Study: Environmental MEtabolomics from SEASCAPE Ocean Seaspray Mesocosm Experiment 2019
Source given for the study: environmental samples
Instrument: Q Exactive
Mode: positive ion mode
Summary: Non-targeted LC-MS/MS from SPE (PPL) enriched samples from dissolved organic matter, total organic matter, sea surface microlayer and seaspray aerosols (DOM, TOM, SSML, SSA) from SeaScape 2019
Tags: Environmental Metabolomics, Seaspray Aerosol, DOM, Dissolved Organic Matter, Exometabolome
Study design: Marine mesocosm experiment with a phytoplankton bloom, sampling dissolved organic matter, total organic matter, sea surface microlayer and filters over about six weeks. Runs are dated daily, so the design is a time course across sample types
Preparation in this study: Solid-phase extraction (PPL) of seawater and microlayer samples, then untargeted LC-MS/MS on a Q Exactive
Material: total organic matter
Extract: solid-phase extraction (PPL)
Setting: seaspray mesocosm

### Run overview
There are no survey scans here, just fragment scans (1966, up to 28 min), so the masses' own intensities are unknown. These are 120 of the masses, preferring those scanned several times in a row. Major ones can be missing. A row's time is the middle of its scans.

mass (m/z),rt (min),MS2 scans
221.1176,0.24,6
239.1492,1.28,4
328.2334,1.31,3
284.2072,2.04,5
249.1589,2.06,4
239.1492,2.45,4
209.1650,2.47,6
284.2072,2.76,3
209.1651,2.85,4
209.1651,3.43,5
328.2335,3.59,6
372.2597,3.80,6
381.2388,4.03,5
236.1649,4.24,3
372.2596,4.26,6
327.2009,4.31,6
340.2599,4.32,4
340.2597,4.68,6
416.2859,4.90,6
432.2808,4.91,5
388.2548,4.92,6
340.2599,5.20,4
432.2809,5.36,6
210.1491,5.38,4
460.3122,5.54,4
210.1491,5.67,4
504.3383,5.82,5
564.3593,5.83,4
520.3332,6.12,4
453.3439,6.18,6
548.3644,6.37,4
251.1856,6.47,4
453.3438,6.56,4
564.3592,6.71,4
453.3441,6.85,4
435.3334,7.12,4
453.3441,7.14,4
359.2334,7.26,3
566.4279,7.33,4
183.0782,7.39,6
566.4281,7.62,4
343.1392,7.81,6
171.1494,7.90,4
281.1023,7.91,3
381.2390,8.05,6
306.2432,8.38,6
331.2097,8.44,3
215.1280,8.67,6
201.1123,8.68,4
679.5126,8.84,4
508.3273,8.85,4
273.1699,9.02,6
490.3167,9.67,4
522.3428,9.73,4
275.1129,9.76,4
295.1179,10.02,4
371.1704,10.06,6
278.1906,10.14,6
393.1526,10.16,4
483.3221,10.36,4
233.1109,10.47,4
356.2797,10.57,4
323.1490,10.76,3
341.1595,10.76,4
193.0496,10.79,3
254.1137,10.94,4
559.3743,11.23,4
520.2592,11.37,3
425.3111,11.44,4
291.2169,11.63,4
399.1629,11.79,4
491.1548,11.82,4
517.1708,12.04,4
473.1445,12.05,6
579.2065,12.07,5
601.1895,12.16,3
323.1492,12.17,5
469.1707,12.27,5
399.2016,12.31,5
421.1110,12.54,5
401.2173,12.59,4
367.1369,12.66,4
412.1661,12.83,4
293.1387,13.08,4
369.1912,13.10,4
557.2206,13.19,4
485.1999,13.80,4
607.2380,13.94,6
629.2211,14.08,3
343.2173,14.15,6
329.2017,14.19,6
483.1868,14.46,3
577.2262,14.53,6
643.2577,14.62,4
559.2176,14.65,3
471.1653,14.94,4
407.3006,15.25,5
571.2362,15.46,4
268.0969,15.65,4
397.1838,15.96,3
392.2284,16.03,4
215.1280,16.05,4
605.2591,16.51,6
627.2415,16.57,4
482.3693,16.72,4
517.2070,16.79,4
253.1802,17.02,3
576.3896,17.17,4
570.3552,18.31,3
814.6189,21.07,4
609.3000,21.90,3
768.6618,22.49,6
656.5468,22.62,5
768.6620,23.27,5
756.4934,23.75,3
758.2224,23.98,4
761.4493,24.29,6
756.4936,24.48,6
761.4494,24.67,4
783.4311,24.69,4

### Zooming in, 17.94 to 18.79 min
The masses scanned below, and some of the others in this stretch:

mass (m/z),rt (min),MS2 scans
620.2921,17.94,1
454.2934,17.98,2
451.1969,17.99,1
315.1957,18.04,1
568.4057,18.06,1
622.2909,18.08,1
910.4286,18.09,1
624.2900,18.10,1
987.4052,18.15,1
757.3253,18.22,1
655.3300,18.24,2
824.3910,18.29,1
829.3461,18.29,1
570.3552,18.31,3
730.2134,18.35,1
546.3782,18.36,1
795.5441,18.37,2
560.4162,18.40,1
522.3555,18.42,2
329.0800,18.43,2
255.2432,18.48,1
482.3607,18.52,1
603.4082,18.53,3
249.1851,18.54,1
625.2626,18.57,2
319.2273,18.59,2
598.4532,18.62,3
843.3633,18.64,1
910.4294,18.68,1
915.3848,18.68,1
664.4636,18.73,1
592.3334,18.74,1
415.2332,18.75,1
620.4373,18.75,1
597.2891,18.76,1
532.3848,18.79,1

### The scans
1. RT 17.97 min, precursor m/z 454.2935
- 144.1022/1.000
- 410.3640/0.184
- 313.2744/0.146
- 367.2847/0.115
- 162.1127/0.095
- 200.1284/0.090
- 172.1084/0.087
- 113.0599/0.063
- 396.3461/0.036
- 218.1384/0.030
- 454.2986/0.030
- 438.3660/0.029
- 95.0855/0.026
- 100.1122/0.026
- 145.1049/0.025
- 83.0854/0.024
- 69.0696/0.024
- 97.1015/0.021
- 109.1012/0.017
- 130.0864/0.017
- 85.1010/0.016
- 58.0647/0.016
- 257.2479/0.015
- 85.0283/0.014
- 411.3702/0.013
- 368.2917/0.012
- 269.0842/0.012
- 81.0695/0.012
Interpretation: C21H45NO7P+; most likely C21H44NO7P as [M+H]+. No structure assigned. Estimated probability 0.94.
Assigned peaks:
313.2744: C19H37O3+
200.1284: C10H18NO3+
162.1127: C7H16NO3+
144.1022: C7H14NO2+
113.0599: C6H9O2+

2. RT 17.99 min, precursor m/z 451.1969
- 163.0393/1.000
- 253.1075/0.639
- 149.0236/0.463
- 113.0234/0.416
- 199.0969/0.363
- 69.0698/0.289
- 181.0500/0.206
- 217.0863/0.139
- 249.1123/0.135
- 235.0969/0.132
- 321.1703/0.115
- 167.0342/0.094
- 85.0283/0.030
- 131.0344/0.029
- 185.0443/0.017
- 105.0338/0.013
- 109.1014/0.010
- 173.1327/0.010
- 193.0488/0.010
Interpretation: The ion is C23H31O9+. Estimated probability 0.94.
Assigned peaks:
321.1703: C18H25O5+
253.1075: C13H17O5+
249.1123: C14H17O4+
235.0969: C13H15O4+
217.0863: C13H13O3+
199.0969: C10H15O4+
181.0500: C9H9O4+
167.0342: C8H7O4+
163.0393: C9H7O3+
149.0236: C8H5O3+
113.0234: C5H5O3+
69.0698: C5H9+

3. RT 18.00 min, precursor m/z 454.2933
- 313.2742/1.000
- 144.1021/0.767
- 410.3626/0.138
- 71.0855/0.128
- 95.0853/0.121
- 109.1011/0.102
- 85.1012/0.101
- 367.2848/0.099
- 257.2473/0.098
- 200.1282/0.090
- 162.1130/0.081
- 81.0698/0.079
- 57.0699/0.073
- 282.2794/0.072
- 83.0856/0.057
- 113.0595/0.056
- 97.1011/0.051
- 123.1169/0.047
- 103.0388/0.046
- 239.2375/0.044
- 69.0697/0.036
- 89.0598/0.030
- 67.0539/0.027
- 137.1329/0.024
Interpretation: [M+H]+ of LPE 16:0, C21H44NO7P (rule-based lipid annotation). The spectrum gives chain length, not branching or attachment site.
Assigned peaks:
313.2742: C19H37O3+
282.2794: C18H36NO+
257.2473: C16H33O2+
239.2375: C16H31O+
200.1282: C10H18NO3+
162.1130: C7H16NO3+
144.1021: C7H14NO2+
123.1169: C9H15+
113.0595: C6H9O2+
109.1011: C8H13+
103.0388: C4H7O3+
97.1011: C7H13+
95.0853: C7H11+
85.1012: C6H13+
83.0856: C6H11+
81.0698: C6H9+
71.0855: C5H11+
57.0699: C4H9+

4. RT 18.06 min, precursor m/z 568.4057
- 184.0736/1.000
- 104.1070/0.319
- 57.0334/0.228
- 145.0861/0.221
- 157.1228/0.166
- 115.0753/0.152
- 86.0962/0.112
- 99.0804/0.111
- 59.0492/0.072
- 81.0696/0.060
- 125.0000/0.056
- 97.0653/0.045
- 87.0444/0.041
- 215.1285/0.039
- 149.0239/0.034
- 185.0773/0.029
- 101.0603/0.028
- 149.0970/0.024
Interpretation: By mass alone: 157.1228 C9H17O2+, 145.0861 C7H13O3+, 115.0753 C6H11O2+, 104.1070 C5H14NO+, 99.0804 C6H11O+, 86.0962 C5H12N+, 81.0696 C6H9+, 59.0492 C3H7O+, 57.0334 C3H5O+. Possible markers: 104.1070 (choline). No formula scored well. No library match.

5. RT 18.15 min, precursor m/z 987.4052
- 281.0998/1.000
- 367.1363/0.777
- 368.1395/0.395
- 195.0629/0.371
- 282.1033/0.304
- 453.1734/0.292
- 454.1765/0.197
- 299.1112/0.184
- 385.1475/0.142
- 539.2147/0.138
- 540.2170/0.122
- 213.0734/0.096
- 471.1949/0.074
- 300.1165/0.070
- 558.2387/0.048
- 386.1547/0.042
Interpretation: C44H68NaO23+; most likely C44H68O23 as [M+Na]+. No structure assigned. Estimated probability 0.93. Likely class: Carboxylic acids and derivatives.
Chance of each structure for C44H68O23 [M+Na]+:
CC(O)CC(=O)OC(C)CC(=O)OC(C)CC(=O)OC(C)CC(=O)OC(C)CC(=O)OC(C)CC(=O)OC(C)CC(=O)OC(C)CC(=O)OC(C)CC(=O)OC(C)CC(=O)OC(C)CC(=O)O (in silico): 0.22
something else: 0.78
Assigned peaks:
453.1734: C20H30NaO10+
385.1475: C16H26NaO9+
367.1363: C16H24NaO8+
299.1112: C12H20NaO7+
281.0998: C12H18NaO6+
213.0734: C8H14NaO5+
195.0629: C8H12NaO4+

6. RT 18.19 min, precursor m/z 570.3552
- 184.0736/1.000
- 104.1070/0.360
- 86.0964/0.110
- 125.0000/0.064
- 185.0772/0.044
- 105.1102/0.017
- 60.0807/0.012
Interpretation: Lipid: LPC 22:5 (C30H52NO7P, [M+H]+).
Assigned peaks:
184.0736: C5H15NO4P+
125.0000: C2H6O4P+
104.1070: C5H14NO+
86.0964: C5H12N+

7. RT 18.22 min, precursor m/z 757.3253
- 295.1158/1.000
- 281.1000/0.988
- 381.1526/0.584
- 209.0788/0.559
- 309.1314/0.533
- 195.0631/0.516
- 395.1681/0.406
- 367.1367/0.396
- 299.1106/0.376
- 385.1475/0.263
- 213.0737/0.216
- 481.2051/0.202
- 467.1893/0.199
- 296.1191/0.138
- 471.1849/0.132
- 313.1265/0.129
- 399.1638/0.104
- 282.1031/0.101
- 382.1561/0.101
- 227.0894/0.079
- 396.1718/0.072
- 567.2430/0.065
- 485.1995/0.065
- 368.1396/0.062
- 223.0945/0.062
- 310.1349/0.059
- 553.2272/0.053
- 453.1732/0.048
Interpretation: C34H54NaO17+; most likely C34H54O17 as [M+Na]+. No structure assigned. Estimated probability 0.93. Likely class: Carboxylic acids and derivatives.
Assigned peaks:
485.1995: C21H34NaO11+
481.2051: C22H34NaO10+
471.1849: C20H32NaO11+
467.1893: C21H32NaO10+
453.1732: C20H30NaO10+
399.1638: C17H28NaO9+
395.1681: C18H28NaO8+
385.1475: C16H26NaO9+
381.1526: C17H26NaO8+
367.1367: C16H24NaO8+
313.1265: C13H22NaO7+
309.1314: C14H22NaO6+
299.1106: C12H20NaO7+
295.1158: C13H20NaO6+
281.1000: C12H18NaO6+
227.0894: C9H16NaO5+
223.0945: C10H16NaO4+
213.0737: C8H14NaO5+
209.0788: C9H14NaO4+
195.0631: C8H12NaO4+

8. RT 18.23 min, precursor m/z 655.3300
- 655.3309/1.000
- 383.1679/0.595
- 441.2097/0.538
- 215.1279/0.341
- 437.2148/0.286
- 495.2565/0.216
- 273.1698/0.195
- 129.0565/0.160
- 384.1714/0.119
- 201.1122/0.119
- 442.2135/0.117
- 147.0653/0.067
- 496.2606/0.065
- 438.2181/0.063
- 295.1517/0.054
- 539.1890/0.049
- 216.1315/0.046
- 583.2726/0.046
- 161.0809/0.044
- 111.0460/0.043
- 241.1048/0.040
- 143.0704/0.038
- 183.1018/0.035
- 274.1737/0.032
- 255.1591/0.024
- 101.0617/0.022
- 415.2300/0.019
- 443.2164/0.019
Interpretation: C31H52NaO13+; most likely C31H52O13 as [M+Na]+. No structure assigned. Estimated probability 0.93.
Assigned peaks:
655.3309: C31H52NaO13+ (precursor)
583.2726: C27H44NaO12+ loss of C4H8O
495.2565: C24H40NaO9+
441.2097: C20H34NaO9+
437.2148: C21H34NaO8+
383.1679: C17H28NaO8+
295.1517: C14H24NaO5+
273.1698: C14H25O5+
255.1591: C14H23O4+
241.1048: C10H18NaO5+
215.1279: C11H19O4+
201.1122: C10H17O4+
183.1018: C10H15O3+
161.0809: C7H13O4+
147.0653: C6H11O4+
143.0704: C7H11O3+

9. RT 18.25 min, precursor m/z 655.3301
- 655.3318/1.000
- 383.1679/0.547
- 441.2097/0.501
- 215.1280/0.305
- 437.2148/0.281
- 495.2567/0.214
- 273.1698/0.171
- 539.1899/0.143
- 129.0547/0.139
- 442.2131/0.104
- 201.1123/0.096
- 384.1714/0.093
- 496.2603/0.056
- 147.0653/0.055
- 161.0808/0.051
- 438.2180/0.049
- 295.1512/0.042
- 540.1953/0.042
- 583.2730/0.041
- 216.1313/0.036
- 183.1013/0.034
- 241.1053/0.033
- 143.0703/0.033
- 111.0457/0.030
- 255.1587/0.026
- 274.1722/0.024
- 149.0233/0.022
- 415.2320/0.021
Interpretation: C31H52NaO13+; most likely C31H52O13 as [M+Na]+. No structure assigned. Estimated probability 0.93.
Assigned peaks:
655.3318: C31H52NaO13+ (precursor)
583.2730: C27H44NaO12+ loss of C4H8O
495.2567: C24H40NaO9+
441.2097: C20H34NaO9+
437.2148: C21H34NaO8+
383.1679: C17H28NaO8+
295.1512: C14H24NaO5+
273.1698: C14H25O5+
255.1587: C14H23O4+
241.1053: C10H18NaO5+
215.1280: C11H19O4+
201.1123: C10H17O4+
183.1013: C10H15O3+
161.0808: C7H13O4+
147.0653: C6H11O4+
143.0703: C7H11O3+
129.0547: C6H9O3+

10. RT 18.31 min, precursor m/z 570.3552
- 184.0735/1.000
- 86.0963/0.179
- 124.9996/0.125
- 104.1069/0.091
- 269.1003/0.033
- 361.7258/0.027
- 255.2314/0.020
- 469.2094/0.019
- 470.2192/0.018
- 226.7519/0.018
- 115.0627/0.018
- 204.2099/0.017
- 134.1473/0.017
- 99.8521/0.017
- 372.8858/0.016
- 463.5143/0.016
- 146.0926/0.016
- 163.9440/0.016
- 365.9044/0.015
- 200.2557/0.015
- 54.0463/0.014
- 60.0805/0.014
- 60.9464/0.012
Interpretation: Fragments are those of a lysophosphatidylcholine. Mass fits LPC 22:5, C30H52NO7P, as [M+H]+.
Assigned peaks:
184.0735: C5H15NO4P+
124.9996: C2H6O4P+
104.1069: C5H14NO+
86.0963: C5H12N+

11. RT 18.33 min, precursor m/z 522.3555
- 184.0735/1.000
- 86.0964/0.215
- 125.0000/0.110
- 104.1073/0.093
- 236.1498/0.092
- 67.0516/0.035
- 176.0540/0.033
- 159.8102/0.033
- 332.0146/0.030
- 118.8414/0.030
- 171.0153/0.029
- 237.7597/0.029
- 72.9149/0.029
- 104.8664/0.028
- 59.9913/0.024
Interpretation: LPC 18:1, C26H52NO7P, [M+H]+; lysophosphatidylcholine by its class-specific fragments.
Assigned peaks:
184.0735: C5H15NO4P+
125.0000: C2H6O4P+
104.1073: C5H14NO+
86.0964: C5H12N+

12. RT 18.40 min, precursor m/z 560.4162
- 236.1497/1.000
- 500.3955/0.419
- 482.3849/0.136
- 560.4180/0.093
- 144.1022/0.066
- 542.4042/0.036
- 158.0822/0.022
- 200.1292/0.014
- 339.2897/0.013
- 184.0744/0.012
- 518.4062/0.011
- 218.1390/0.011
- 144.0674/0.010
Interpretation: Tentative composition C30H58NO8+. Estimated probability 0.53.
Assigned peaks:
560.4180: C30H58NO8+ (precursor)
500.3955: C28H54NO6+ loss of C2H4O2
482.3849: C28H52NO5+ loss of C2H6O3
236.1497: C10H22NO5+
144.1022: C7H14NO2+

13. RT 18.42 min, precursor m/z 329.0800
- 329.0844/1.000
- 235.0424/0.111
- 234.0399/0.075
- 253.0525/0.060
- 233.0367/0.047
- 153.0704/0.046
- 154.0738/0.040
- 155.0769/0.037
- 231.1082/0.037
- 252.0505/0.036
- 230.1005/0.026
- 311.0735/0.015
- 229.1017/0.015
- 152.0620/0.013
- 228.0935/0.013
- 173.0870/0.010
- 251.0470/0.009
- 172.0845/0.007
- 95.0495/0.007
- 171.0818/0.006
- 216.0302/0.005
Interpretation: By mass alone: 153.0704 C12H9+, 95.0495 C6H7O+. Ranked ion formulas (unconfirmed): C13H17N2O6S+ 0.11. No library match.

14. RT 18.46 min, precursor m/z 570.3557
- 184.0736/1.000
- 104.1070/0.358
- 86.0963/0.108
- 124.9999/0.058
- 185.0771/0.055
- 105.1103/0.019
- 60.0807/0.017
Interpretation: [M+H]+ of LPC 22:5, C30H52NO7P (rule-based lipid annotation).
Assigned peaks:
184.0736: C5H15NO4P+
124.9999: C2H6O4P+
104.1070: C5H14NO+
86.0963: C5H12N+

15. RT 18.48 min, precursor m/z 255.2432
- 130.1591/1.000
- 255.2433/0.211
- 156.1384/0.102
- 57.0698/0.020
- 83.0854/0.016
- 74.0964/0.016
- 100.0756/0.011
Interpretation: C15H31N2O+; most likely C15H30N2O as [M+H]+. No structure assigned. Estimated probability 0.99. Likely class: Organic carbonic acids and derivatives.
Chance of each structure for C15H30N2O [M+H]+:
1,1-dibutyl-3-cyclohexylurea, CCCCN(CCCC)C(=O)NC1CCCCC1: 0.32
3-cyclohexyl-1,1-bis(2-methylpropyl)urea, CC(C)CN(CC(C)C)C(=O)NC1CCCCC1: 0.17
something else: 0.51
Assigned peaks:
255.2433: C15H31N2O+ (precursor)
156.1384: C9H18NO+ loss of C6H13N
130.1591: C8H20N+

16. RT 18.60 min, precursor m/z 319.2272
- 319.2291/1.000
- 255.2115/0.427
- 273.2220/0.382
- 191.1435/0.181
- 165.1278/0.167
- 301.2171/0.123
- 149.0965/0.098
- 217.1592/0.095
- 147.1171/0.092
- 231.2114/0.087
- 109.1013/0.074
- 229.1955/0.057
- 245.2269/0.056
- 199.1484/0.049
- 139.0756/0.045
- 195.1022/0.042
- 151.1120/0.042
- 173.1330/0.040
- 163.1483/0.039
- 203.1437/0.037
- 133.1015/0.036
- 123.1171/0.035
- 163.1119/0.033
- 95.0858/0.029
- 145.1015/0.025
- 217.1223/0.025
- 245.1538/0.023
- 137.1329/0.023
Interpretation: Formula C20H30O3, ion [M+H]+. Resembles Steviol (CC1(C(=O)O)CCCC2(C)C3CCC4(O)CC3(CCC12)CC4=C) but not peak for peak; possibly an isomer.
Assigned peaks:
319.2291: C20H31O3+ (precursor)
301.2171: C20H29O2+ loss of H2O
273.2220: C19H29O+ loss of CH2O2
255.2115: C19H27+ loss of CH2O2 + H2O
231.2114: C17H27+ loss of C3H4O3
229.1955: C17H25+ loss of C3H6O3
203.1437: C14H19O+
199.1484: C15H19+
191.1435: C13H19O+
173.1330: C13H17+
165.1278: C11H17O+
163.1119: C11H15O+
147.1171: C11H15+
145.1015: C11H13+
133.1015: C10H13+
123.1171: C9H15+
109.1013: C8H13+
95.0858: C7H11+

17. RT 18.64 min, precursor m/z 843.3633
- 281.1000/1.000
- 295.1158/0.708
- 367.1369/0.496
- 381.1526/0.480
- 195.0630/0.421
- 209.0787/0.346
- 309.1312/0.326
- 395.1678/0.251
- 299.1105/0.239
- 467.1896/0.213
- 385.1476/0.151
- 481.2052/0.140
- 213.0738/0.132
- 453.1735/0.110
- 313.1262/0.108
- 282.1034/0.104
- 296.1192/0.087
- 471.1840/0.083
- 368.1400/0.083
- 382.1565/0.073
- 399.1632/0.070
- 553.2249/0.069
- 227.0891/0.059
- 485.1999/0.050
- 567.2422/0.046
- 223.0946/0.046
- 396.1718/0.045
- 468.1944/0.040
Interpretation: Tentative composition C38H60NaO19+. Estimated probability 0.78.
Assigned peaks:
553.2249: C25H38NaO12+
485.1999: C21H34NaO11+
481.2052: C22H34NaO10+
471.1840: C20H32NaO11+
467.1896: C21H32NaO10+
453.1735: C20H30NaO10+
399.1632: C17H28NaO9+
395.1678: C18H28NaO8+
385.1476: C16H26NaO9+
381.1526: C17H26NaO8+
367.1369: C16H24NaO8+
313.1262: C13H22NaO7+
309.1312: C14H22NaO6+
299.1105: C12H20NaO7+
295.1158: C13H20NaO6+
281.1000: C12H18NaO6+
227.0891: C9H16NaO5+
223.0946: C10H16NaO4+
213.0738: C8H14NaO5+
209.0787: C9H14NaO4+
195.0630: C8H12NaO4+

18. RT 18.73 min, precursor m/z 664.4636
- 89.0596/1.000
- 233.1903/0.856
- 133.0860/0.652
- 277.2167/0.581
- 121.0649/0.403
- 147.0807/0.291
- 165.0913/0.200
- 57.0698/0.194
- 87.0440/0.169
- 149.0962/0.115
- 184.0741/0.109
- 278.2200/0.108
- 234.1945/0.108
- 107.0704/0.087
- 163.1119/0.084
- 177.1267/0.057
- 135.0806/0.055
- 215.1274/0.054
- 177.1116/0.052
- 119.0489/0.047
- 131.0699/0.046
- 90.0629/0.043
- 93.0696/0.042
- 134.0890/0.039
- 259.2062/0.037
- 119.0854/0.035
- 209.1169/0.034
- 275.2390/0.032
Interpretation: C34H66NO11+; most likely C34H62O11 as [M+NH4]+. No structure assigned. Estimated probability 0.96.
Chance of each structure for C34H62O11 [M+NH4]+:
Oxtoxynol-10, CC(C)(C)CC(C)(C)c1ccc(OCCOCCOCCOCCOCCOCCOCCOCCOCCOCCO)cc1: 0.48
CCCCCCCCc1ccc(OCCOCCOCCOCCOCCOCCOCCOCCOCCOCCO)cc1: 0.10
something else: 0.42
Assigned peaks:
277.2167: C18H29O2+
233.1903: C16H25O+
215.1274: C11H19O4+
177.1267: C12H17O+
177.1116: C8H17O4+
165.0913: C10H13O2+
163.1119: C11H15O+
149.0962: C10H13O+
147.0807: C10H11O+
135.0806: C9H11O+
133.0860: C6H13O3+
131.0699: C6H11O3+
121.0649: C8H9O+
119.0489: C8H7O+
107.0704: C4H11O3+
93.0696: C7H9+
89.0596: C4H9O2+
87.0440: C4H7O2+
57.0698: C4H9+

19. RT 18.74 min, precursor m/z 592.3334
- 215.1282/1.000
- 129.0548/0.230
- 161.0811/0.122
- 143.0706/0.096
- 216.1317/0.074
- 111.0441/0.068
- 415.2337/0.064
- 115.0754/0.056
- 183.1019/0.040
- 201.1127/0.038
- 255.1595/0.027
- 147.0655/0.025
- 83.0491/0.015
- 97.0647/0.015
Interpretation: The ion is C28H50NO12+. Estimated probability 0.99.
Assigned peaks:
415.2337: C21H35O8+
215.1282: C11H19O4+
183.1019: C10H15O3+
161.0811: C7H13O4+
143.0706: C7H11O3+
129.0548: C6H9O3+
115.0754: C6H11O2+
111.0441: C6H7O2+

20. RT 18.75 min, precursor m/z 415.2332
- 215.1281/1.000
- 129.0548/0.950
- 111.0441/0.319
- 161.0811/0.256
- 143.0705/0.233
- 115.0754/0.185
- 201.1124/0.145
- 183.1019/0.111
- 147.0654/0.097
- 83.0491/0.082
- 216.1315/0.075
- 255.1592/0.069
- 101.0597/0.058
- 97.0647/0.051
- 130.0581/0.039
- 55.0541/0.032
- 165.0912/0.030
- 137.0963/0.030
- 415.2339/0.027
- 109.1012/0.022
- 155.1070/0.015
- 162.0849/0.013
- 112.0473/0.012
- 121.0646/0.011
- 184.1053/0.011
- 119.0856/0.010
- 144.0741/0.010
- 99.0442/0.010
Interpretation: The ion is C21H35O8+. Estimated probability 0.96.
Assigned peaks:
415.2339: C21H35O8+ (precursor)
255.1592: C14H23O4+
215.1281: C11H19O4+
201.1124: C10H17O4+
183.1019: C10H15O3+
161.0811: C7H13O4+
147.0654: C6H11O4+
143.0705: C7H11O3+
129.0548: C6H9O3+
115.0754: C6H11O2+
111.0441: C6H7O2+
101.0597: C5H9O2+
97.0647: C6H9O+
83.0491: C5H7O+

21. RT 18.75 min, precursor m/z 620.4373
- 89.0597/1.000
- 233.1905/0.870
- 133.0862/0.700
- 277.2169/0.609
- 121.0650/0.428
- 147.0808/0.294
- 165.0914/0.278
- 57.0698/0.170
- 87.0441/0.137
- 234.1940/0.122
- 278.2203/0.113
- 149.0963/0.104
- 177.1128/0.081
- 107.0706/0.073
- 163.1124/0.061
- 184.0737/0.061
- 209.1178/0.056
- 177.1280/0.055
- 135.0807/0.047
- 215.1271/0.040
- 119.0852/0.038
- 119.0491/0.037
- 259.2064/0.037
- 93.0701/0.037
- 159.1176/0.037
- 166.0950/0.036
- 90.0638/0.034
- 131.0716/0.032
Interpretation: Level 3: related to the [M+NH4]+ ion of Nonoxynol-9, CCCCCCCCCc1ccc(OCCOCCOCCOCCOCCOCCOCCOCCOCCO)cc1, with -CH2 (-14.0157 Da). Formula C32H58O10, [M+NH4]+. Suggests one CH2 fewer (demethylated form or lower homolog). Treat the relationship as a lead only.
Assigned peaks:
277.2169: C18H29O2+
259.2064: C18H27O+
233.1905: C16H25O+
209.1178: C12H17O3+
177.1128: C8H17O4+
165.0914: C10H13O2+
163.1124: C11H15O+
149.0963: C10H13O+
147.0808: C10H11O+
135.0807: C9H11O+
133.0862: C6H13O3+
121.0650: C8H9O+
119.0852: C9H11+
119.0491: C8H7O+
107.0706: C4H11O3+
93.0701: C7H9+
89.0597: C4H9O2+
87.0441: C4H7O2+
57.0698: C4H9+

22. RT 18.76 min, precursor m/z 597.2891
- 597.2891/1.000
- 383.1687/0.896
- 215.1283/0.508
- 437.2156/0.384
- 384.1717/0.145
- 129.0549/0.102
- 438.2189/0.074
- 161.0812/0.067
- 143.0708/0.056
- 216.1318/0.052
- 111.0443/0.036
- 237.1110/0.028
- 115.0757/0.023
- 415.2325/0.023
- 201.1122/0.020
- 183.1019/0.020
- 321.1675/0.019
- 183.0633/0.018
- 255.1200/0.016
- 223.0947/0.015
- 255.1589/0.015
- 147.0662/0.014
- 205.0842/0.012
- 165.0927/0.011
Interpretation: C28H46NaO12+; most likely C28H46O12 as [M+Na]+. No structure assigned. Estimated probability 1.00.
Assigned peaks:
597.2891: C28H46NaO12+ (precursor)
437.2156: C21H34NaO8+
383.1687: C17H28NaO8+
215.1283: C11H19O4+
161.0812: C7H13O4+
143.0708: C7H11O3+
129.0549: C6H9O3+

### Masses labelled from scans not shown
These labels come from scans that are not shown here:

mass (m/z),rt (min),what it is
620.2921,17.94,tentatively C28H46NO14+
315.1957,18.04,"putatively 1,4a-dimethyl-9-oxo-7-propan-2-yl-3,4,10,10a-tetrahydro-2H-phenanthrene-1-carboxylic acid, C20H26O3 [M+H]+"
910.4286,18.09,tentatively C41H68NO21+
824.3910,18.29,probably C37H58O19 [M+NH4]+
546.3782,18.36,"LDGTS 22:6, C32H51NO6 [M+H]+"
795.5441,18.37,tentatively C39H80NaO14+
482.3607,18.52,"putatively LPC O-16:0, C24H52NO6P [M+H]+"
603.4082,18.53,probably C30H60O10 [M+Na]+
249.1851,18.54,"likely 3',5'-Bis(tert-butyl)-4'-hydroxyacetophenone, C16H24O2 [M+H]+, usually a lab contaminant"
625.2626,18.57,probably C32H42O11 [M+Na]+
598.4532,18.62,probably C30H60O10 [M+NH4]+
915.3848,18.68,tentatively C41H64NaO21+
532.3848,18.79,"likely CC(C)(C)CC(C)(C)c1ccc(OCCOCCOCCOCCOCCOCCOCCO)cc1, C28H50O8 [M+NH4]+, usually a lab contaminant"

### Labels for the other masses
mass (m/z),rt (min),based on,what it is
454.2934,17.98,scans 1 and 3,"LPE 16:0, C21H44NO7P [M+H]+"
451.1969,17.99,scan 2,C23H31O9+
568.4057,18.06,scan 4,unknown
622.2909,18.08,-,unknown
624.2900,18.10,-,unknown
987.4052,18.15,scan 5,probably C44H68O23 [M+Na]+
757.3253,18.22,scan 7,probably C34H54O17 [M+Na]+
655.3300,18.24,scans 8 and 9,probably C31H52O13 [M+Na]+
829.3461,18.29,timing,probably [M+Na]+ of the molecule that gives 824.3910 (C37H58O19)
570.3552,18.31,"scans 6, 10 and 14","LPC 22:5, C30H52NO7P [M+H]+"
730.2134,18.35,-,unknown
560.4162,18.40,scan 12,tentatively C30H58NO8+
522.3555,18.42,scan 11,"LPC 18:1, C26H52NO7P [M+H]+"
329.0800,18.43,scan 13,unknown
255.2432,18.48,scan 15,probably C15H30N2O [M+H]+
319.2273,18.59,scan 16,"tentatively Steviol or an isomer, C20H30O3 [M+H]+"
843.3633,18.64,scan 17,tentatively C38H60NaO19+
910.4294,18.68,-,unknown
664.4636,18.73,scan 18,probably C34H62O11 [M+NH4]+
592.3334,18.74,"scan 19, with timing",probably [M+NH4]+ of the molecule that gives 597.2891 (C28H46O12)
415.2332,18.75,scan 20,C21H35O8+
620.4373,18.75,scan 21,probably C32H58O10 [M+NH4]+
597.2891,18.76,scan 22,probably C28H46O12 [M+Na]+

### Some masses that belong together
- At 18.29 min, 2 masses probably come from one molecule, C37H58O19: 824.3910 [M+NH4]+ and 829.3461 [M+Na]+.
- At 18.76 min, 2 masses probably come from one molecule, C28H46O12: 597.2891 [M+Na]+ and 592.3334 [M+NH4]+.